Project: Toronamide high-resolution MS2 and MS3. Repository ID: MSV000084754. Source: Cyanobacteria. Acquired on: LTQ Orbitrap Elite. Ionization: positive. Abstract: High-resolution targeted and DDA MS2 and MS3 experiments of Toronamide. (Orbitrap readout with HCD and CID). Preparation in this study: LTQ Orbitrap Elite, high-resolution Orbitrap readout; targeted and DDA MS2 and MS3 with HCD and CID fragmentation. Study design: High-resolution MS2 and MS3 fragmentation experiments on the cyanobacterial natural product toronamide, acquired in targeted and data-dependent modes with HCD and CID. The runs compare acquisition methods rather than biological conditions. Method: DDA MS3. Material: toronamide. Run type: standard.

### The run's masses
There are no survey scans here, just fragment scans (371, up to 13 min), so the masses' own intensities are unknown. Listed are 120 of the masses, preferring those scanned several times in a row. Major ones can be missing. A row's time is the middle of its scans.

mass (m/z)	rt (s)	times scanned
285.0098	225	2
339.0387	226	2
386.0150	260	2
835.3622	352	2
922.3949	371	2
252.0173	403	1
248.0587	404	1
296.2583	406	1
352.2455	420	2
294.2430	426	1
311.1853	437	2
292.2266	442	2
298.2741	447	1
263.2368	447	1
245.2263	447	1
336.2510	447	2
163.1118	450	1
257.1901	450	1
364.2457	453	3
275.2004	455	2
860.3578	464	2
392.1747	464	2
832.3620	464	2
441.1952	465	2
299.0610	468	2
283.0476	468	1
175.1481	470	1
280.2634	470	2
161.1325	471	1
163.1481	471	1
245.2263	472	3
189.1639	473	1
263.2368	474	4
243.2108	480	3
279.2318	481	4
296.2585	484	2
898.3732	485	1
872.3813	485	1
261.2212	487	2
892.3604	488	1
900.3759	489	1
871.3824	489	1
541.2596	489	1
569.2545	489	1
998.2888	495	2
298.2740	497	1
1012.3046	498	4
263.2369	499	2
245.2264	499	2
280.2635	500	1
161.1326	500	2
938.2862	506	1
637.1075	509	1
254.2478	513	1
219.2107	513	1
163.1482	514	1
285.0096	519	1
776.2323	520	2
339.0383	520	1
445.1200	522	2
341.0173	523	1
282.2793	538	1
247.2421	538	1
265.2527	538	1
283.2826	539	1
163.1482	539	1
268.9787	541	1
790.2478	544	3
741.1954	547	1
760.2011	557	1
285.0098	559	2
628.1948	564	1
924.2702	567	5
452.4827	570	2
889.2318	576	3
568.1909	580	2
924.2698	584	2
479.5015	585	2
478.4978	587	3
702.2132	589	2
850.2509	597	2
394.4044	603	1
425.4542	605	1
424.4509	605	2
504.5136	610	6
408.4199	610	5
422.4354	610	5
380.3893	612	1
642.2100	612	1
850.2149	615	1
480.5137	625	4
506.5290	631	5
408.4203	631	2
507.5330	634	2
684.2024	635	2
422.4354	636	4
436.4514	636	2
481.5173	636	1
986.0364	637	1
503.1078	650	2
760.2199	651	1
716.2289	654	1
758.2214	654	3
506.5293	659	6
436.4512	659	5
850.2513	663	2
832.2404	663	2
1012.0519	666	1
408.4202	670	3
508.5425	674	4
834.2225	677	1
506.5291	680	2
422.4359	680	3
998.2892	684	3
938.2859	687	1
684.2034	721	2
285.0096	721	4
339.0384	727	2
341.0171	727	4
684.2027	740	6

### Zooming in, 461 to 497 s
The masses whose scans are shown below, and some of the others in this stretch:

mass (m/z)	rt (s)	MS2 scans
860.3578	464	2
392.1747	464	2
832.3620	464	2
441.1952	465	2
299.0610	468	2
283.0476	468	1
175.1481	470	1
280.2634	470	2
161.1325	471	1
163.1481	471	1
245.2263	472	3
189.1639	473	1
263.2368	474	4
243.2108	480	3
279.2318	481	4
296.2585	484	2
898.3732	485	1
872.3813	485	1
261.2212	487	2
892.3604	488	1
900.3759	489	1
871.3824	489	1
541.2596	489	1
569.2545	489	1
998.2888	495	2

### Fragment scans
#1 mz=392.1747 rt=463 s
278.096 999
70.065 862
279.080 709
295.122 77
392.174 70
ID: Small ions: 70.065 C4H8N+. Often a marker: 70.065 (proline immonium); isomers are possible.

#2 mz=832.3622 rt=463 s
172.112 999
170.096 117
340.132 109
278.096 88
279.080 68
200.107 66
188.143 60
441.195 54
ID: Small ions: 172.112 C12H14N+, 170.096 C12H12N+.

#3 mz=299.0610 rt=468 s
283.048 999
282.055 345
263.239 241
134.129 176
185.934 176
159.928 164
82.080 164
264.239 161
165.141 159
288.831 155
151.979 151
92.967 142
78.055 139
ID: Small ions: 78.055 C2H8NO2+.

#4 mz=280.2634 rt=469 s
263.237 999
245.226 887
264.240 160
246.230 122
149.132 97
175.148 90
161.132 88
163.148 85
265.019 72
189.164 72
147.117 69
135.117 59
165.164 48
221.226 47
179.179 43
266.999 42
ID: Composition C18H34NO+; not identified further. (p = 1.00).
Peaks:
- 263.237 C18H31O+ loss of NH3
- 245.226 C18H29+ loss of H2O + NH3
- 221.226 C16H29+ loss of C2H5NO
- 179.179 C13H23+ loss of C5H11NO
- 165.164 C12H21+ loss of C6H13NO
- 163.148 C12H19+ loss of C6H15NO
- 149.132 C11H17+ loss of C7H17NO
- 147.117 C11H15+
- 135.117 C10H15+ loss of C8H19NO

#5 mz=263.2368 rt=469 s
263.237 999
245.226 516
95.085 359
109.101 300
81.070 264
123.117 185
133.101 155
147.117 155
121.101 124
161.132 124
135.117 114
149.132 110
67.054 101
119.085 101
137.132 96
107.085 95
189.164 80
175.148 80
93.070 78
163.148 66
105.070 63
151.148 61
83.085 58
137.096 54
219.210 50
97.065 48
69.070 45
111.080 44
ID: Composition C18H31O+; not identified further. (p = 1.00).
Peaks:
- 263.237 C18H31O+ (precursor)
- 245.226 C18H29+ loss of H2O
- 219.210 C16H27+ loss of C2H4O
- 189.164 C14H21+ loss of C4H10O
- 175.148 C13H19+ loss of C5H12O
- 163.148 C12H19+ loss of C6H12O
- 161.132 C12H17+ loss of C6H14O
- 151.148 C11H19+ loss of C7H12O
- 149.132 C11H17+ loss of C7H14O
- 147.117 C11H15+ loss of C7H16O
- 137.132 C10H17+ loss of C8H14O
- 137.096 C9H13O+ loss of C9H18
- 135.117 C10H15+ loss of C8H16O
- 133.101 C10H13+ loss of C8H18O
- 123.117 C9H15+ loss of C9H16O
- 121.101 C9H13+ loss of C9H18O
- 119.085 C9H11+ loss of C9H20O
- 111.080 C7H11O+ loss of C11H20
- 109.101 C8H13+ loss of C10H18O
- 107.085 C8H11+ loss of C10H20O
- 105.070 C8H9+ loss of C10H22O
- 97.065 C6H9O+ loss of C12H22
- 95.085 C7H11+ loss of C11H20O
- 93.070 C7H9+ loss of C11H22O
- 83.085 C6H11+ loss of C12H20O
- 81.070 C6H9+ loss of C12H22O
- 69.070 C5H9+ loss of C13H22O
- 67.054 C5H7+ loss of C13H24O

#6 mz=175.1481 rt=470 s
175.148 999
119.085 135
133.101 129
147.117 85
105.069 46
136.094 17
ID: Composition C13H19+; not identified further. (p = 0.99).
Peaks:
- 175.148 C13H19+ (precursor)
- 147.117 C11H15+ loss of C2H4
- 133.101 C10H13+ loss of C3H6
- 119.085 C9H11+ loss of C4H8
- 105.069 C8H9+ loss of C5H10

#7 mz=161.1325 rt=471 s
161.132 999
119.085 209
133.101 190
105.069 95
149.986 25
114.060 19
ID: Composition C12H17+; not identified further. (p = 1.00).
Peaks:
- 161.132 C12H17+ (precursor)
- 133.101 C10H13+ loss of C2H4
- 119.085 C9H11+ loss of C3H6
- 105.069 C8H9+ loss of C4H8

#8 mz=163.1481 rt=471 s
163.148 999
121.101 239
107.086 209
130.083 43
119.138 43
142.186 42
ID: Composition C12H19+; not identified further. (p = 0.99).
Peaks:
- 163.148 C12H19+ (precursor)
- 121.101 C9H13+ loss of C3H6
- 107.086 C8H11+ loss of C4H8

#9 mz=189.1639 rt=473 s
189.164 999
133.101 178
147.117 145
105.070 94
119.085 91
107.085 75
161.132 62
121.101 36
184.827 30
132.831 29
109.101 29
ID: Composition C14H21+; not identified further. (p = 1.00).
Peaks:
- 189.164 C14H21+ (precursor)
- 161.132 C12H17+ loss of C2H4
- 147.117 C11H15+ loss of C3H6
- 133.101 C10H13+ loss of C4H8
- 121.101 C9H13+ loss of C5H8
- 119.085 C9H11+ loss of C5H10
- 109.101 C8H13+ loss of C6H8
- 107.085 C8H11+ loss of C6H10
- 105.070 C8H9+ loss of C6H12

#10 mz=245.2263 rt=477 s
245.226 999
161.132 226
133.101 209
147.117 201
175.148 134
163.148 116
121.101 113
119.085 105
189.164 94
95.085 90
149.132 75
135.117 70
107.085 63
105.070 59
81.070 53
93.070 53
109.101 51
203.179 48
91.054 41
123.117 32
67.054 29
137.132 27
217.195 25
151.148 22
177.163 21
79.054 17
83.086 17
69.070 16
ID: Composition C18H29+; not identified further. (p = 1.00).
Peaks:
- 245.226 C18H29+ (precursor)
- 217.195 C16H25+ loss of C2H4
- 203.179 C15H23+ loss of C3H6
- 189.164 C14H21+ loss of C4H8
- 177.163 C13H21+ loss of C5H8
- 175.148 C13H19+ loss of C5H10
- 163.148 C12H19+ loss of C6H10
- 161.132 C12H17+ loss of C6H12
- 151.148 C11H19+ loss of C7H10
- 149.132 C11H17+ loss of C7H12
- 147.117 C11H15+ loss of C7H14
- 137.132 C10H17+ loss of C8H12
- 135.117 C10H15+ loss of C8H14
- 133.101 C10H13+ loss of C8H16
- 123.117 C9H15+ loss of C9H14
- 121.101 C9H13+ loss of C9H16
- 119.085 C9H11+ loss of C9H18
- 109.101 C8H13+ loss of C10H16
- 107.085 C8H11+ loss of C10H18
- 105.070 C8H9+ loss of C10H20
- 95.085 C7H11+ loss of C11H18
- 93.070 C7H9+ loss of C11H20
- 91.054 C7H7+ loss of C11H22
- 83.086 C6H11+ loss of C12H18
- 81.070 C6H9+ loss of C12H20
- 79.054 C6H7+ loss of C12H22
- 69.070 C5H9+ loss of C13H20
- 67.054 C5H7+ loss of C13H22

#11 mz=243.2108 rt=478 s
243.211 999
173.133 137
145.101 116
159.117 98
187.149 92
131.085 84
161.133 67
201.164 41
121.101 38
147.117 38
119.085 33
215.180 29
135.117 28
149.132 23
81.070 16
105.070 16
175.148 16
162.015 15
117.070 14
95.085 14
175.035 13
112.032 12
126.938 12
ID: Composition C18H27+; not identified further. (p = 1.00).
Candidates for C18H28O [M+H-H2O]+, with the chance of each:
- 4% CCC=CCC=CCC=CC=CC(O)CC=CCC (in silico)
- 3% CCC=CCC=CC=CC(O)CC=CCC=CCC (in silico)
- 3% CCC=CCC=CCC=CCC=CC=CC(O)CC (in silico)
- 90% other
Peaks:
- 243.211 C18H27+ (precursor)
- 201.164 C15H21+ loss of C3H6
- 187.149 C14H19+ loss of C4H8
- 175.148 C13H19+ loss of C5H8
- 173.133 C13H17+ loss of C5H10
- 161.133 C12H17+ loss of C6H10
- 159.117 C12H15+ loss of C6H12
- 149.132 C11H17+ loss of C7H10
- 147.117 C11H15+ loss of C7H12
- 145.101 C11H13+ loss of C7H14
- 135.117 C10H15+ loss of C8H12
- 131.085 C10H11+ loss of C8H16
- 121.101 C9H13+ loss of C9H14
- 119.085 C9H11+ loss of C9H16
- 117.070 C9H9+ loss of C9H18
- 105.070 C8H9+ loss of C10H18
- 95.085 C7H11+ loss of C11H16
- 81.070 C6H9+ loss of C12H18

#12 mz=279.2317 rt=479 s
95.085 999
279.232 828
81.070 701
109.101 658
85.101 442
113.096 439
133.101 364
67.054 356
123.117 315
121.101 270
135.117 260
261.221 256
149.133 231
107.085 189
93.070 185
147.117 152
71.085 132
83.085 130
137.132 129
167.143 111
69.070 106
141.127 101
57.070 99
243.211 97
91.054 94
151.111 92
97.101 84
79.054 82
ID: Composition C18H31O2+; not identified further. (p = 1.00).
Peaks:
- 279.232 C18H31O2+ (precursor)
- 261.221 C18H29O+ loss of H2O
- 243.211 C18H27+ loss of 2 H2O
- 167.143 C11H19O+ loss of C7H12O
- 151.111 C10H15O+ loss of C8H16O
- 149.133 C11H17+ loss of C7H14O2
- 147.117 C11H15+ loss of C7H16O2
- 141.127 C9H17O+ loss of C9H14O
- 137.132 C10H17+ loss of C8H14O2
- 135.117 C10H15+ loss of C8H16O2
- 133.101 C10H13+ loss of C8H18O2
- 123.117 C9H15+ loss of C9H16O2
- 121.101 C9H13+ loss of C9H18O2
- 113.096 C7H13O+ loss of C11H18O
- 109.101 C8H13+ loss of C10H18O2
- 107.085 C8H11+ loss of C10H20O2
- 97.101 C7H13+ loss of C11H18O2
- 95.085 C7H11+ loss of C11H20O2
- 93.070 C7H9+ loss of C11H22O2
- 91.054 C7H7+ loss of C11H24O2
- 85.101 C6H13+ loss of C12H18O2
- 83.085 C6H11+ loss of C12H20O2
- 81.070 C6H9+ loss of C12H22O2
- 79.054 C6H7+
- 71.085 C5H11+
- 69.070 C5H9+
- 67.054 C5H7+
- 57.070 C4H9+

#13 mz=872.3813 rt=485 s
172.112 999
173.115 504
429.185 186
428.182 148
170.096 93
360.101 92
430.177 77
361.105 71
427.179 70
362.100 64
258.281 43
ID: Small ions: 172.112 C12H14N+, 170.096 C12H12N+.

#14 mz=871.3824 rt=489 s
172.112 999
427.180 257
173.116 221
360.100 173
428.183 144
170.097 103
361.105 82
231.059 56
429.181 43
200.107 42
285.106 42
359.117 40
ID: Small ions: 172.112 C12H14N+, 170.097 C12H12N+.

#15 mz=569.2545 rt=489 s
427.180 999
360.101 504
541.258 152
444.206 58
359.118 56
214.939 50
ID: Tentative formulas, best first: C36H33N4O3+ 0.08. Neutral losses: CO to 541.258.

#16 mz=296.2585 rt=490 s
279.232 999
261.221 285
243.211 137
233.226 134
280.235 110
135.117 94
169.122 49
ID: Composition C18H34NO2+; not identified further. (p = 0.99).
Peaks:
- 279.232 C18H31O2+ loss of NH3
- 261.221 C18H29O+ loss of H2O + NH3
- 243.211 C18H27+ loss of 2 H2O + NH3
- 233.226 C17H29+ loss of CH5NO2
- 169.122 C10H17O2+ loss of C8H17N
- 135.117 C10H15+ loss of C8H19NO2

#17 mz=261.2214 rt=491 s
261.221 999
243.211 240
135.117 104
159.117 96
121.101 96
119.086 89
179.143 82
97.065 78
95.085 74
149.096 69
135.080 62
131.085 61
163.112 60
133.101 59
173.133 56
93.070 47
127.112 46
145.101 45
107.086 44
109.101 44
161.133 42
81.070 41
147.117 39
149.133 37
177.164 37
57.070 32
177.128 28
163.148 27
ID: Composition C18H29O+; not identified further. (p = 1.00). Likely class: Fatty Acyls.
Peaks:
- 261.221 C18H29O+ (precursor)
- 243.211 C18H27+ loss of H2O
- 179.143 C12H19O+ loss of C6H10
- 177.164 C13H21+ loss of C5H8O
- 177.128 C12H17O+ loss of C6H12
- 173.133 C13H17+ loss of C5H12O
- 163.148 C12H19+ loss of C6H10O
- 163.112 C11H15O+ loss of C7H14
- 161.133 C12H17+ loss of C6H12O
- 159.117 C12H15+ loss of C6H14O
- 149.133 C11H17+ loss of C7H12O
- 149.096 C10H13O+ loss of C8H16
- 147.117 C11H15+ loss of C7H14O
- 145.101 C11H13+ loss of C7H16O
- 135.117 C10H15+ loss of C8H14O
- 135.080 C9H11O+ loss of C9H18
- 133.101 C10H13+ loss of C8H16O
- 131.085 C10H11+ loss of C8H18O
- 127.112 C8H15O+ loss of C10H14
- 121.101 C9H13+ loss of C9H16O
- 119.086 C9H11+ loss of C9H18O
- 109.101 C8H13+ loss of C10H16O
- 107.086 C8H11+ loss of C10H18O
- 97.065 C6H9O+ loss of C12H20
- 95.085 C7H11+ loss of C11H18O
- 93.070 C7H9+ loss of C11H20O
- 81.070 C6H9+ loss of C12H20O
- 57.070 C4H9+

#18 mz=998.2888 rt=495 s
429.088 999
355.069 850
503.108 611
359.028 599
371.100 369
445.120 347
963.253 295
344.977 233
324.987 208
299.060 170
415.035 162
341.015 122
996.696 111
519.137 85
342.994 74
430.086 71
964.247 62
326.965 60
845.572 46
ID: Likely siloxane background ion. A better scan would help confirm this. (p = 0.93)

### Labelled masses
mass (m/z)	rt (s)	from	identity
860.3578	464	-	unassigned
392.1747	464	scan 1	unassigned
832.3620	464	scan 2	unassigned
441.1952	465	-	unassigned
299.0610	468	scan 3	unassigned
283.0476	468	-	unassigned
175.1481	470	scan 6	C13H19+
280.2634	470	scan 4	C18H34NO+
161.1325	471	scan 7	C12H17+
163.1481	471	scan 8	C12H19+
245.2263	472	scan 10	C18H29+
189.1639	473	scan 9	C14H21+
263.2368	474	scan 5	C18H31O+
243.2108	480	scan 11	C18H27+
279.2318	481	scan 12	C18H31O2+
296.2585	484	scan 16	C18H34NO2+
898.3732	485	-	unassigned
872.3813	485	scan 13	unassigned
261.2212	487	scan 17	C18H29O+
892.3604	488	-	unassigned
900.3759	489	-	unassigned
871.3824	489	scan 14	unassigned
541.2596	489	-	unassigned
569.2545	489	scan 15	unassigned
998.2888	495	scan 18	probably a siloxane background ion